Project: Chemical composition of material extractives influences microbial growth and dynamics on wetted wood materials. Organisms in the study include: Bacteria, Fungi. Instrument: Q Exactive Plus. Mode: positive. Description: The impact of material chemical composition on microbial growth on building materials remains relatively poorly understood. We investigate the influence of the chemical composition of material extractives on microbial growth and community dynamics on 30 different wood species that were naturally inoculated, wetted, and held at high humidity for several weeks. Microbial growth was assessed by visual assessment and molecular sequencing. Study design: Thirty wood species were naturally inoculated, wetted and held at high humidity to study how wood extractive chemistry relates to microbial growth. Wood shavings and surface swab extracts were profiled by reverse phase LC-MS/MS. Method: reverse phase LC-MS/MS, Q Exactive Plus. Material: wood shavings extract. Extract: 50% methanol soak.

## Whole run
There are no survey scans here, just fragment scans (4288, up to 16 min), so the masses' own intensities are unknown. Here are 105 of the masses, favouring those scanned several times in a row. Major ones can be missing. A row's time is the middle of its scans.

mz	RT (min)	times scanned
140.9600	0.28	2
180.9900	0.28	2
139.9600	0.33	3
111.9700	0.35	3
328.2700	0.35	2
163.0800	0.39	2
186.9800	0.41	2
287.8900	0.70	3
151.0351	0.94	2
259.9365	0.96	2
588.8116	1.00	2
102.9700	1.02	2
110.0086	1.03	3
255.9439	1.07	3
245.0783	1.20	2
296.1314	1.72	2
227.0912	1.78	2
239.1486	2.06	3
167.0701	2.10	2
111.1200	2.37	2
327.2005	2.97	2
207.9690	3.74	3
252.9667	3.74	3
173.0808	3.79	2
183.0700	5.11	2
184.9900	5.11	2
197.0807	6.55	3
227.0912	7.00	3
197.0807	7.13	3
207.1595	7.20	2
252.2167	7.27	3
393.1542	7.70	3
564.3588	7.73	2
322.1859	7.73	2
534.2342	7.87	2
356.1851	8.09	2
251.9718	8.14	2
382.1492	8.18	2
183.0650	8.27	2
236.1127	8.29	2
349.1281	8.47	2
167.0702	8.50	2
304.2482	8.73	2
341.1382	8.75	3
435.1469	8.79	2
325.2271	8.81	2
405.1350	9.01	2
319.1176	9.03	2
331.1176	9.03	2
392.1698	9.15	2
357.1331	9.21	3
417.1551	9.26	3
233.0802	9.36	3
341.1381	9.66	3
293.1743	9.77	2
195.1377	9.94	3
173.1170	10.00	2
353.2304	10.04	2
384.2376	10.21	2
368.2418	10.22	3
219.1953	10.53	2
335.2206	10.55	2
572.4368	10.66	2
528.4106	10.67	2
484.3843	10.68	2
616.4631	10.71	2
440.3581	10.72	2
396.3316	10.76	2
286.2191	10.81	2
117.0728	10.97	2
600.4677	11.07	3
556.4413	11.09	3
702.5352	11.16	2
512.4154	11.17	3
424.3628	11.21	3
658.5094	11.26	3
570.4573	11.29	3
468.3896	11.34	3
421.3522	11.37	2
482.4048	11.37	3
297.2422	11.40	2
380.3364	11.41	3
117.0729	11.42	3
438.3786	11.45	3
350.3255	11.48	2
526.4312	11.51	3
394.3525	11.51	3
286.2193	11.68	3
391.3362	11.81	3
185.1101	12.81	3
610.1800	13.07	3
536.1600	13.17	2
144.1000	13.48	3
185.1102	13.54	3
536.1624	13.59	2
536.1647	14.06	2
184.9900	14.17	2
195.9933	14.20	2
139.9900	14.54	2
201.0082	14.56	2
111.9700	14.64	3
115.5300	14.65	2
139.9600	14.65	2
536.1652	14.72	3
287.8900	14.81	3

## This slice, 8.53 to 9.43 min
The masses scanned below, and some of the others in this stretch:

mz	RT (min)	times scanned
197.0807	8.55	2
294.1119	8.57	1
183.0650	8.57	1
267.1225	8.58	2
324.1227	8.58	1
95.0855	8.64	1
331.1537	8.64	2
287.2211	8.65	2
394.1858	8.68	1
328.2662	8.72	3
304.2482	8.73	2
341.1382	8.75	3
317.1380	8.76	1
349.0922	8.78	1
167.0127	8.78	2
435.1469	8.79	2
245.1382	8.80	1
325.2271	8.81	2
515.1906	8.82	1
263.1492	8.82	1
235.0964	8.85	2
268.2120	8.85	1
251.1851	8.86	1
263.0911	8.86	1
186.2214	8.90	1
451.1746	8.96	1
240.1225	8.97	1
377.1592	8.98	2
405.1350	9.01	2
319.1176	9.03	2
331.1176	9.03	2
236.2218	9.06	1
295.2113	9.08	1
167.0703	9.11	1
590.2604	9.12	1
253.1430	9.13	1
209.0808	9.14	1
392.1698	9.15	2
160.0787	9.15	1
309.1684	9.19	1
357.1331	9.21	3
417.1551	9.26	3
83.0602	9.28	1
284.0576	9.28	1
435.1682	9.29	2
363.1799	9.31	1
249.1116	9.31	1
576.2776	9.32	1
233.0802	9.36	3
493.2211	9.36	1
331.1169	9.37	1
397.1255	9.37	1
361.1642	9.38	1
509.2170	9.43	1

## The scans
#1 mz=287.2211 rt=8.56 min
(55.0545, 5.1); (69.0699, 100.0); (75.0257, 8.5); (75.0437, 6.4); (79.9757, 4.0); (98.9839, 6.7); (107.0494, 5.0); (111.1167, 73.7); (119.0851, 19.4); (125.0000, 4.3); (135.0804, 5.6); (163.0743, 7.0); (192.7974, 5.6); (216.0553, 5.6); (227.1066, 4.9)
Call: Likely 2,2,4-Trimethyl-1,3-pentadienol diisobutyrate, CC(C)C(=O)OCC(C)(C)C(OC(=O)C(C)C)C(C)C or a close isomer (C16H30O4, [M+H]+). Class: Carboxylic acids and derivatives.
Peak formulas, by exact mass: m/z 55.0545 C4H7+; m/z 69.0699 C5H9+; m/z 75.0437 C3H7O2+; m/z 107.0494 C7H7O+; m/z 111.1167 C8H15+; m/z 119.0851 C9H11+; m/z 135.0804 C9H11O+
Structure candidates for C16H30O4 [M+H]+, most likely first: 2,2,4-Trimethyl-1,3-pentadienol diisobutyrate, CC(C)C(=O)OCC(C)(C)C(OC(=O)C(C)C)C(C)C 47%; something else 53%

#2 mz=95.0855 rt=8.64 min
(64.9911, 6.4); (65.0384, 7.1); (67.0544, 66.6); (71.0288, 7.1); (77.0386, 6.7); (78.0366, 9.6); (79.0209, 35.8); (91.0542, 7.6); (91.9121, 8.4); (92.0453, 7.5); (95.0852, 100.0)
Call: Best ion formula, uncertain: C7H11+.

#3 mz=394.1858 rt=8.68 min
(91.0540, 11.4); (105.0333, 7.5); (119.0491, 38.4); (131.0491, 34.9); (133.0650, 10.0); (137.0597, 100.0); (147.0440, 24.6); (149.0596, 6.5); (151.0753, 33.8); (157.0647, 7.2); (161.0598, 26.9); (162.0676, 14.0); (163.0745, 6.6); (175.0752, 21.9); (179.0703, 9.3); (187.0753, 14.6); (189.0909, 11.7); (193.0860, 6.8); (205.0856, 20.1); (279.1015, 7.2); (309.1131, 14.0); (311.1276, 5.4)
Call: [M+NH4]+ of C20H24O7; a weak lead is COc1cc(C(O)C(CO)Oc2ccc(C=CCO)cc2OC)ccc1O or something close to it.
Peak formulas, by exact mass: m/z 91.0540 C7H7+; m/z 105.0333 C7H5O+; m/z 119.0491 C8H7O+; m/z 131.0491 C9H7O+; m/z 133.0650 C9H9O+; m/z 137.0597 C8H9O2+; m/z 147.0440 C9H7O2+; m/z 149.0596 C9H9O2+; m/z 151.0753 C9H11O2+; m/z 157.0647 C11H9O+; m/z 161.0598 C10H9O2+; m/z 162.0676 C10H10O2+•; m/z 163.0745 C10H11O2+; m/z 175.0752 C11H11O2+; m/z 179.0703 C10H11O3+; m/z 187.0753 C12H11O2+; m/z 189.0909 C12H13O2+; m/z 193.0860 C11H13O3+; m/z 205.0856 C12H13O3+; m/z 279.1015 C18H15O3+; m/z 309.1131 C19H17O4+; m/z 311.1276 C19H19O4+
Structure candidates for C20H24O7 [M+NH4]+, most likely first: COc1cc(C(O)C(CO)Oc2ccc(C=CCO)cc2OC)ccc1O 40%; COc1cc(C(O)CC(O)Oc2ccc(C=CCO)cc2OC)ccc1O 5%; something else 55%

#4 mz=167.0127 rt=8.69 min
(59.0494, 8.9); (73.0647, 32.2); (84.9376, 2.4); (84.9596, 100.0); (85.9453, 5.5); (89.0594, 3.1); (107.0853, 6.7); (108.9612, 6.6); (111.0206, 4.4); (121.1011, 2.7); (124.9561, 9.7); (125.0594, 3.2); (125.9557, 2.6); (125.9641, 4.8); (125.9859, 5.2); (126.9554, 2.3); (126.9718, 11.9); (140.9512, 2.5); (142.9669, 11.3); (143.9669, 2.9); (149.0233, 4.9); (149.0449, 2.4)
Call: Low-mass fragments fit 59.0494 C3H7O+.

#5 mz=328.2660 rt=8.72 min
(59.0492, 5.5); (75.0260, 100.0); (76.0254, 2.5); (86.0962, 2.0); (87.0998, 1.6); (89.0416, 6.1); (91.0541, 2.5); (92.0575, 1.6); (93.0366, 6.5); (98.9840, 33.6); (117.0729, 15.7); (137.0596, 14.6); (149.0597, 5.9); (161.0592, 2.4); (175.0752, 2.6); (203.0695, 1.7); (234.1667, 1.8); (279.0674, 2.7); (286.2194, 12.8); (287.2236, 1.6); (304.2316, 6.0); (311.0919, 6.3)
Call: Mass differences fit C3H6 to 286.2194. Low-mass fragments fit 59.0492 C3H7O+.

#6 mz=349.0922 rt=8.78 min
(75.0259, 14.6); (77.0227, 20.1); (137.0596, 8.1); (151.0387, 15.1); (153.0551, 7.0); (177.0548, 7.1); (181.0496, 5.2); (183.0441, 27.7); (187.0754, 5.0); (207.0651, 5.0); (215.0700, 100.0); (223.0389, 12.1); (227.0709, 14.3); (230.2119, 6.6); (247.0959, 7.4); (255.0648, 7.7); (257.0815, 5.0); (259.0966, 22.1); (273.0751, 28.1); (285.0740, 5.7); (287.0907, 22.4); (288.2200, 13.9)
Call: Ion C17H17O8+, likely [M+H]+ of C17H16O8; structure open.
Peak formulas, by exact mass: m/z 77.0227 C2H5O3+; m/z 137.0596 C8H9O2+; m/z 151.0387 C8H7O3+; m/z 153.0551 C8H9O3+; m/z 177.0548 C10H9O3+; m/z 181.0496 C9H9O4+; m/z 183.0441 C12H7O2+; m/z 187.0754 C12H11O2+; m/z 207.0651 C11H11O4+; m/z 215.0700 C13H11O3+; m/z 227.0709 C14H11O3+; m/z 247.0959 C14H15O4+; m/z 255.0648 C15H11O4+ (loss of C2H6O4); m/z 257.0815 C15H13O4+ (loss of C2H4O4); m/z 259.0966 C15H15O4+ (loss of C2H2O4); m/z 273.0751 C15H13O5+ (loss of C2H4O3); m/z 285.0740 C16H13O5+ (loss of CH2O2 + H2O); m/z 287.0907 C16H15O5+ (loss of CH2O3)

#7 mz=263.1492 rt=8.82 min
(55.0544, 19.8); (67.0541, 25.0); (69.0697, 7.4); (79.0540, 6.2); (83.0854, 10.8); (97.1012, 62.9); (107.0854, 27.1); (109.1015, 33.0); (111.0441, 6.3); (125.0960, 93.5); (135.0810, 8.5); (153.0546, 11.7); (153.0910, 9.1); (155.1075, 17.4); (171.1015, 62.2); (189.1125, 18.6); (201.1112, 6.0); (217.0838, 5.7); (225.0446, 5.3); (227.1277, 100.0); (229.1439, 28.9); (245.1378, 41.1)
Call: Likely the lipid MG 9:1;O2 (C12H22O6, [M+H]+).
Peak formulas, by exact mass: m/z 55.0544 C4H7+; m/z 67.0541 C5H7+; m/z 69.0697 C5H9+; m/z 79.0540 C6H7+; m/z 83.0854 C6H11+; m/z 97.1012 C7H13+; m/z 107.0854 C8H11+; m/z 109.1015 C8H13+; m/z 111.0441 C6H7O2+; m/z 125.0960 C8H13O+; m/z 135.0810 C9H11O+; m/z 153.0910 C9H13O2+; m/z 171.1015 C9H15O3+ (loss of C3H8O3); m/z 189.1125 C9H17O4+ (loss of C3H6O2); m/z 201.1112 C10H17O4+ (loss of C2H6O2); m/z 227.1277 C12H19O4+ (loss of 2 H2O); m/z 245.1378 C12H21O5+ (loss of H2O)

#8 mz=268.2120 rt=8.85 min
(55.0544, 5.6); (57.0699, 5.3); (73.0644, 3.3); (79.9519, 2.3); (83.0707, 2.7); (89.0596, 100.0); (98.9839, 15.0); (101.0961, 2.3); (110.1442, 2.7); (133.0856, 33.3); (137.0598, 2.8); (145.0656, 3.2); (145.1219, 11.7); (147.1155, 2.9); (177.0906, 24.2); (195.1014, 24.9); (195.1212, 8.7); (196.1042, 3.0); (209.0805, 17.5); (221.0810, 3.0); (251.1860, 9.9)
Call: Low-mass fragments fit 57.0699 C4H9+, 55.0544 C4H7+.

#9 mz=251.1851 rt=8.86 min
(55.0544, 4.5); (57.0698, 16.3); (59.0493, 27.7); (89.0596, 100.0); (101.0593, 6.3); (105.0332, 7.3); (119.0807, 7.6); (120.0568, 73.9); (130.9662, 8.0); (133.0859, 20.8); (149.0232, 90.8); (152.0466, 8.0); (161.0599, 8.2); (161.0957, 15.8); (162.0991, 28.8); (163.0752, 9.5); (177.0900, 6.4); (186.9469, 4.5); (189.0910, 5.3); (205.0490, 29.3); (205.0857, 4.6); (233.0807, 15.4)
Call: Best ion formula, uncertain: C12H27O5+.

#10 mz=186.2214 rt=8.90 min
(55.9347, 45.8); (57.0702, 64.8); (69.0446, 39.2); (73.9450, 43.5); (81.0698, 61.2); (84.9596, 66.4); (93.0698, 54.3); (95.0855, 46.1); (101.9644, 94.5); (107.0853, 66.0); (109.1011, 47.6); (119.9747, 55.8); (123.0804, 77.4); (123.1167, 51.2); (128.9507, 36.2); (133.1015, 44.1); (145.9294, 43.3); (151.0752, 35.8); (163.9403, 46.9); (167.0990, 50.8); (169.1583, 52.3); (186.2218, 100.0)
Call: Best ion formula, uncertain: C12H28N+. Some main peaks are unassigned, so the spectrum may be mixed.

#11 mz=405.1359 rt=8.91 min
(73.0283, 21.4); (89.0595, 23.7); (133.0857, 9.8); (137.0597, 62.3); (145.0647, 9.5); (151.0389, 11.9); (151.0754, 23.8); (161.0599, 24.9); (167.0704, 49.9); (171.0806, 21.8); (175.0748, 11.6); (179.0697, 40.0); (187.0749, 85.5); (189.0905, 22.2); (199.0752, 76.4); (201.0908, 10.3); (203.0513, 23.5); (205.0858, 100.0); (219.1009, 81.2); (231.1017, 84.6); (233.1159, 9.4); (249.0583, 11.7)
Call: Probably not a sample metabolite as such: calcium adduct ion, CaC17H30O6Cl+.

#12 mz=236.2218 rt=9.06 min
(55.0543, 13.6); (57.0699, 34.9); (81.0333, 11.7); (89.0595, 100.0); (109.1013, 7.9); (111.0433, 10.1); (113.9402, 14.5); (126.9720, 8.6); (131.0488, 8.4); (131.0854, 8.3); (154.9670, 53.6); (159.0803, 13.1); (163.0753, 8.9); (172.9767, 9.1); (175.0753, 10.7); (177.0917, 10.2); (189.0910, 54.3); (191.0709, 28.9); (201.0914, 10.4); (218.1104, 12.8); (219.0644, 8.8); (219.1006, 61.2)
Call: Ion C12H30NO3+, likely [M+NH4]+ of C12H26O3; structure open.

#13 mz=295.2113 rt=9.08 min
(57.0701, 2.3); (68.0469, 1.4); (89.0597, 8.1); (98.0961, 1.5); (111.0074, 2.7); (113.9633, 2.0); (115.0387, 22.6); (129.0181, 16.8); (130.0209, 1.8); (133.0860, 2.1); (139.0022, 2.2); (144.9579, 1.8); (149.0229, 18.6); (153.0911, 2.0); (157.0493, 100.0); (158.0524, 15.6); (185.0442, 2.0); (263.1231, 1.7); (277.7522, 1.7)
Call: Low-mass fragments fit 89.0597 C4H9O2+.

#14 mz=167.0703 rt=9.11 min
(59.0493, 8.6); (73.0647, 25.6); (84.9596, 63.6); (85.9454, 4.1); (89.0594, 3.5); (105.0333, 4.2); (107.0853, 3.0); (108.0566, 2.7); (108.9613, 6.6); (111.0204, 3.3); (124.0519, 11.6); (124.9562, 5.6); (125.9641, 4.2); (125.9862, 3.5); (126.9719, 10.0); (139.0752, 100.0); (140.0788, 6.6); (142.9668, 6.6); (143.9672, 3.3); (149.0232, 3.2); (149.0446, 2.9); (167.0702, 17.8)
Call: Ion C9H11O3+, likely [M+H]+ of C9H10O3; structure open.
Peak formulas, by exact mass: m/z 59.0493 C3H7O+; m/z 105.0333 C7H5O+ (loss of C2H6O2); m/z 124.0519 C7H8O2+•; m/z 139.0752 C8H11O2+ (loss of CO); m/z 167.0702 precursor
Structure candidates for C9H10O3 [M+H]+, most likely first: COC(C(=O)O)c1ccccc1 8%; Mandelic Acid, Methyl Ester, COC(=O)C(O)c1ccccc1 6%; something else 86%

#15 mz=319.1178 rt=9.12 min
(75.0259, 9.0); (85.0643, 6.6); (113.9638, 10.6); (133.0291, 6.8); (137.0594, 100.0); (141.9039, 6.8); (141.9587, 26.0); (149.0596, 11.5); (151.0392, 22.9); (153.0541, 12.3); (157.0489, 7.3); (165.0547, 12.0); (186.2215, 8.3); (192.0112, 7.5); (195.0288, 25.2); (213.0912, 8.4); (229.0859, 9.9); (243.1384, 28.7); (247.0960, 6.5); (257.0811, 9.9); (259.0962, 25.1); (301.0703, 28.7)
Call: Ion C17H19O6+, likely [M+H]+ of C17H18O6; structure open.
Peak formulas, by exact mass: m/z 85.0643 C5H9O+; m/z 133.0291 C8H5O2+; m/z 137.0594 C8H9O2+; m/z 149.0596 C9H9O2+; m/z 151.0392 C8H7O3+; m/z 153.0541 C8H9O3+; m/z 157.0489 C7H9O4+; m/z 165.0547 C9H9O3+; m/z 195.0288 C9H7O5+; m/z 213.0912 C14H13O2+; m/z 229.0859 C14H13O3+ (loss of C3H6O3); m/z 247.0960 C14H15O4+ (loss of C3H4O2); m/z 257.0811 C15H13O4+ (loss of C2H6O2); m/z 259.0962 C15H15O4+ (loss of C2H4O2)

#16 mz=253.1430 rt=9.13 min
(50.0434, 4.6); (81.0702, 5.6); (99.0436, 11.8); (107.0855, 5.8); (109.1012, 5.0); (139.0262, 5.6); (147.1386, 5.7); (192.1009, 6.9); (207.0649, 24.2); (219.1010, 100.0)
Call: Best ion formula, uncertain: C14H21O4+.
Peak formulas, by exact mass: m/z 81.0702 C6H9+; m/z 99.0436 C5H7O2+; m/z 107.0855 C8H11+; m/z 109.1012 C8H13+; m/z 219.1010 C13H15O3+
Structure candidates for C14H20O4 [M+H]+, most likely first: [3-(prop-2-enoyloxymethyl)cyclohexyl]methyl prop-2-enoate, C=CC(=O)OCC1CCCC(COC(=O)C=C)C1 13%; CCC(C)C(=O)c1c(O)c(C)c(O)c(C)c1OC 3%; something else 84%

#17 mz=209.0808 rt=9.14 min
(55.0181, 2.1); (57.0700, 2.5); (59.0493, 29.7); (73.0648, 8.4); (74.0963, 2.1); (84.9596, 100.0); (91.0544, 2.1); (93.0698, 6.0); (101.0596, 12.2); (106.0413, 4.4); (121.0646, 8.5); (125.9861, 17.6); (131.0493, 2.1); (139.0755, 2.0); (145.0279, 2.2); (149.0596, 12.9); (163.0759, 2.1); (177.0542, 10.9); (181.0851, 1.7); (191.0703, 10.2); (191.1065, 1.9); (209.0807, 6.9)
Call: Composition C11H13O4+; not identified further. Some main peaks are unassigned, so the spectrum may be mixed.

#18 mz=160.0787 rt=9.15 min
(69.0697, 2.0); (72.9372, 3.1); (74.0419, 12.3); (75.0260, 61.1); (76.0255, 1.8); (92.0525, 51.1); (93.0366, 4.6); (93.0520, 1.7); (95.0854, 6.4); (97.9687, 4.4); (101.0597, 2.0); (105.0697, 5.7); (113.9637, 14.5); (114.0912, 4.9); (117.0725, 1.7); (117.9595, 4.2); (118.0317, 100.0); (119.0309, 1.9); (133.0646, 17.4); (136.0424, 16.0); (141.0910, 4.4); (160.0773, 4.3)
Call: Best ion formula, uncertain: C7H14NOS+.
Peak formulas, by exact mass: m/z 75.0260 C3H7S+ (loss of C4H7NO); m/z 92.0525 C3H10NS+ (loss of C4H4O); m/z 93.0366 C3H9OS+ (loss of C4H5N); m/z 95.0854 C7H11+ (loss of H3NOS); m/z 114.0912 C6H12NO+ (loss of CH2S); m/z 118.0317 C4H8NOS+ (loss of C3H6); m/z 160.0773 precursor

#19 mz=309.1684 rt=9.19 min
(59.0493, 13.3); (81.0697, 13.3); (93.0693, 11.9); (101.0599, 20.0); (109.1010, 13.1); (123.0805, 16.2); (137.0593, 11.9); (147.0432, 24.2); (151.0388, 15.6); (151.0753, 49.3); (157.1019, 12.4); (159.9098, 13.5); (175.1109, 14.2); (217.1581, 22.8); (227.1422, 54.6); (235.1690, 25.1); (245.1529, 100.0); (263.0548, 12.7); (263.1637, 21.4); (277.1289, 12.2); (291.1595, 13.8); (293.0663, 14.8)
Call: Best ion formula, uncertain: C17H25O5+.
Peak formulas, by exact mass: m/z 59.0493 C3H7O+; m/z 81.0697 C6H9+; m/z 93.0693 C7H9+; m/z 101.0599 C5H9O2+; m/z 109.1010 C8H13+; m/z 123.0805 C8H11O+; m/z 137.0593 C8H9O2+; m/z 147.0432 C9H7O2+; m/z 151.0388 C8H7O3+; m/z 151.0753 C9H11O2+; m/z 157.1019 C12H13+; m/z 175.1109 C12H15O+; m/z 217.1581 C15H21O+ (loss of C2H4O4); m/z 227.1422 C16H19O+; m/z 235.1690 C15H23O2+ (loss of C2H2O3); m/z 245.1529 C16H21O2+ (loss of CH2O2 + H2O); m/z 263.1637 C16H23O3+ (loss of CH2O2); m/z 291.1595 C17H23O4+ (loss of H2O)

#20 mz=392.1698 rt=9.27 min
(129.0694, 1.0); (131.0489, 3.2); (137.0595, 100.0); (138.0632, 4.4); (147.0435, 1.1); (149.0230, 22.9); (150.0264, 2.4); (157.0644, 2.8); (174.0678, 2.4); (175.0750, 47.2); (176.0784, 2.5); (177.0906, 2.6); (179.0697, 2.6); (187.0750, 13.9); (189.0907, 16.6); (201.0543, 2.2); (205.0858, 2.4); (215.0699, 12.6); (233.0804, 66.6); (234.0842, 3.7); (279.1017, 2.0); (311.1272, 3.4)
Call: Ion C20H26NO7+, likely [M+NH4]+ of C20H22O7; structure open.
Peak formulas, by exact mass: m/z 137.0595 C8H9O2+; m/z 149.0230 C8H5O3+; m/z 175.0750 C11H11O2+; m/z 187.0750 C12H11O2+; m/z 189.0907 C12H13O2+; m/z 215.0699 C13H11O3+; m/z 233.0804 C13H13O4+
Structure candidates for C20H22O7 [M+NH4]+, most likely first: Nortrachelogenin, COc1cc(CC2COC(=O)C2(O)Cc2ccc(O)c(OC)c2)ccc1O 29%; Hydroxymatairesinol, COc1cc(CC2C(=O)OCC2C(O)c2ccc(O)c(OC)c2)ccc1O 10%; something else 61%

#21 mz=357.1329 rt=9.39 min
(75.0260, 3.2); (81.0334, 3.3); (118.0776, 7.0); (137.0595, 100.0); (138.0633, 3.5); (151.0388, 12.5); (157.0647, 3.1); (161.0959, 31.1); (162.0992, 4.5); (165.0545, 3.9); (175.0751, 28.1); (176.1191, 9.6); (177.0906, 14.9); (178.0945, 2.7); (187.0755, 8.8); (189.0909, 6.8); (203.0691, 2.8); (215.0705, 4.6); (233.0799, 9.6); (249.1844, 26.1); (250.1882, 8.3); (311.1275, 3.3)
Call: Composition C20H21O6+; not identified further.
Peak formulas, by exact mass: m/z 137.0595 C8H9O2+; m/z 151.0388 C8H7O3+; m/z 161.0959 C11H13O+; m/z 175.0751 C11H11O2+; m/z 177.0906 C11H13O2+; m/z 187.0755 C12H11O2+; m/z 189.0909 C12H13O2+; m/z 215.0705 C13H11O3+; m/z 233.0799 C13H13O4+

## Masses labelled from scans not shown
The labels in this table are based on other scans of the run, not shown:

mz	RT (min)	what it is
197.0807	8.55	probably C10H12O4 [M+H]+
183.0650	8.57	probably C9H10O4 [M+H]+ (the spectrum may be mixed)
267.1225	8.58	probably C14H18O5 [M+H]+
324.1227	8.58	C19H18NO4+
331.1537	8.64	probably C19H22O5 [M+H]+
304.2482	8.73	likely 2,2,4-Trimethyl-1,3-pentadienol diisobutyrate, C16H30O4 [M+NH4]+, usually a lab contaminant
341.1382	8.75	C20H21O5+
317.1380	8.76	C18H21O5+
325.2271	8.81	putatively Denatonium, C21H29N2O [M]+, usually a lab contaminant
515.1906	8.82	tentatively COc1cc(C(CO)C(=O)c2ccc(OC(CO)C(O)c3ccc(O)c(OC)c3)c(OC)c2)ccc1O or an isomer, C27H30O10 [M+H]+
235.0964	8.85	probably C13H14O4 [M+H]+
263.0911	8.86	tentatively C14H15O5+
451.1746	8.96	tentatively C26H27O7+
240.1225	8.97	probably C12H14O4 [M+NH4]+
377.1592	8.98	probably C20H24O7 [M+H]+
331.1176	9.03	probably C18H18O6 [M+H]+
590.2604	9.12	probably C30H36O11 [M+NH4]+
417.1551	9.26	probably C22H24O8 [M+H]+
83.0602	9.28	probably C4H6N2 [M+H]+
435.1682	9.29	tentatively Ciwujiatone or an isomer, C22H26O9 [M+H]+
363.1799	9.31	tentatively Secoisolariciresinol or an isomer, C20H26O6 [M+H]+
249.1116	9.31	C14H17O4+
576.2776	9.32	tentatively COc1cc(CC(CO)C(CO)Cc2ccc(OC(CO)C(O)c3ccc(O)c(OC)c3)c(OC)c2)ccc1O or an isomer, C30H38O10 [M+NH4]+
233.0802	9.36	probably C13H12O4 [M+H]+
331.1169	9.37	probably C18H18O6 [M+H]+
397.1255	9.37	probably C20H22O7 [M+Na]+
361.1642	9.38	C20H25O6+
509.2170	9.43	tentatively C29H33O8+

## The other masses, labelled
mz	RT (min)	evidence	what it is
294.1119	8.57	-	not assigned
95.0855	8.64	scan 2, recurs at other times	tentatively C7H11+ (perhaps background, or a peak's tail)
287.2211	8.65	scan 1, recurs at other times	likely 2,2,4-Trimethyl-1,3-pentadienol diisobutyrate or an isomer, C16H30O4 [M+H]+, usually a lab contaminant (perhaps background, or a peak's tail)
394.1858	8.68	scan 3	tentatively COc1cc(C(O)C(CO)Oc2ccc(C=CCO)cc2OC)ccc1O or an isomer, C20H24O7 [M+NH4]+
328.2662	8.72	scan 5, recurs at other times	not assigned (perhaps background, or a peak's tail)
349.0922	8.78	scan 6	probably C17H16O8 [M+H]+
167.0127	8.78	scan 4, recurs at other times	not assigned (perhaps background, or a peak's tail)
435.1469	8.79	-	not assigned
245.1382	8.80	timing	probably [M+H-H2O]+ of the molecule that gives 263.1492 (likely MG 9:1;O2)
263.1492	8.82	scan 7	likely MG 9:1;O2, C12H22O6 [M+H]+
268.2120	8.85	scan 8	not assigned
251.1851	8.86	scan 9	tentatively C12H27O5+
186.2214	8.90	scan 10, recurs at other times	tentatively C12H28N+ (the spectrum may be mixed) (perhaps background, or a peak's tail)
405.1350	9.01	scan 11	probably a calcium adduct ion
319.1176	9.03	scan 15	probably C17H18O6 [M+H]+
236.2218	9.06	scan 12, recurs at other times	probably C12H26O3 [M+NH4]+ (perhaps background, or a peak's tail)
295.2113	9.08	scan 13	not assigned
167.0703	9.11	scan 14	probably C9H10O3 [M+H]+
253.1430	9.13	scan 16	tentatively C14H21O4+
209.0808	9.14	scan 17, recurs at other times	probably C11H13O4+ (the spectrum may be mixed) (perhaps background, or a peak's tail)
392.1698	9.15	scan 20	probably C20H22O7 [M+NH4]+
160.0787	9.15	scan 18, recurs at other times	tentatively C7H14NOS+ (perhaps background, or a peak's tail)
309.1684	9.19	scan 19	tentatively C17H25O5+
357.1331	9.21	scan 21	C20H21O6+
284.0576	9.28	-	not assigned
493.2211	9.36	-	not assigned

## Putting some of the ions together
- At 8.82 min, 2 masses probably come from one molecule, likely MG 9:1;O2 (C12H22O6): 263.1492 [M+H]+ and 245.1382 [M+H-H2O]+.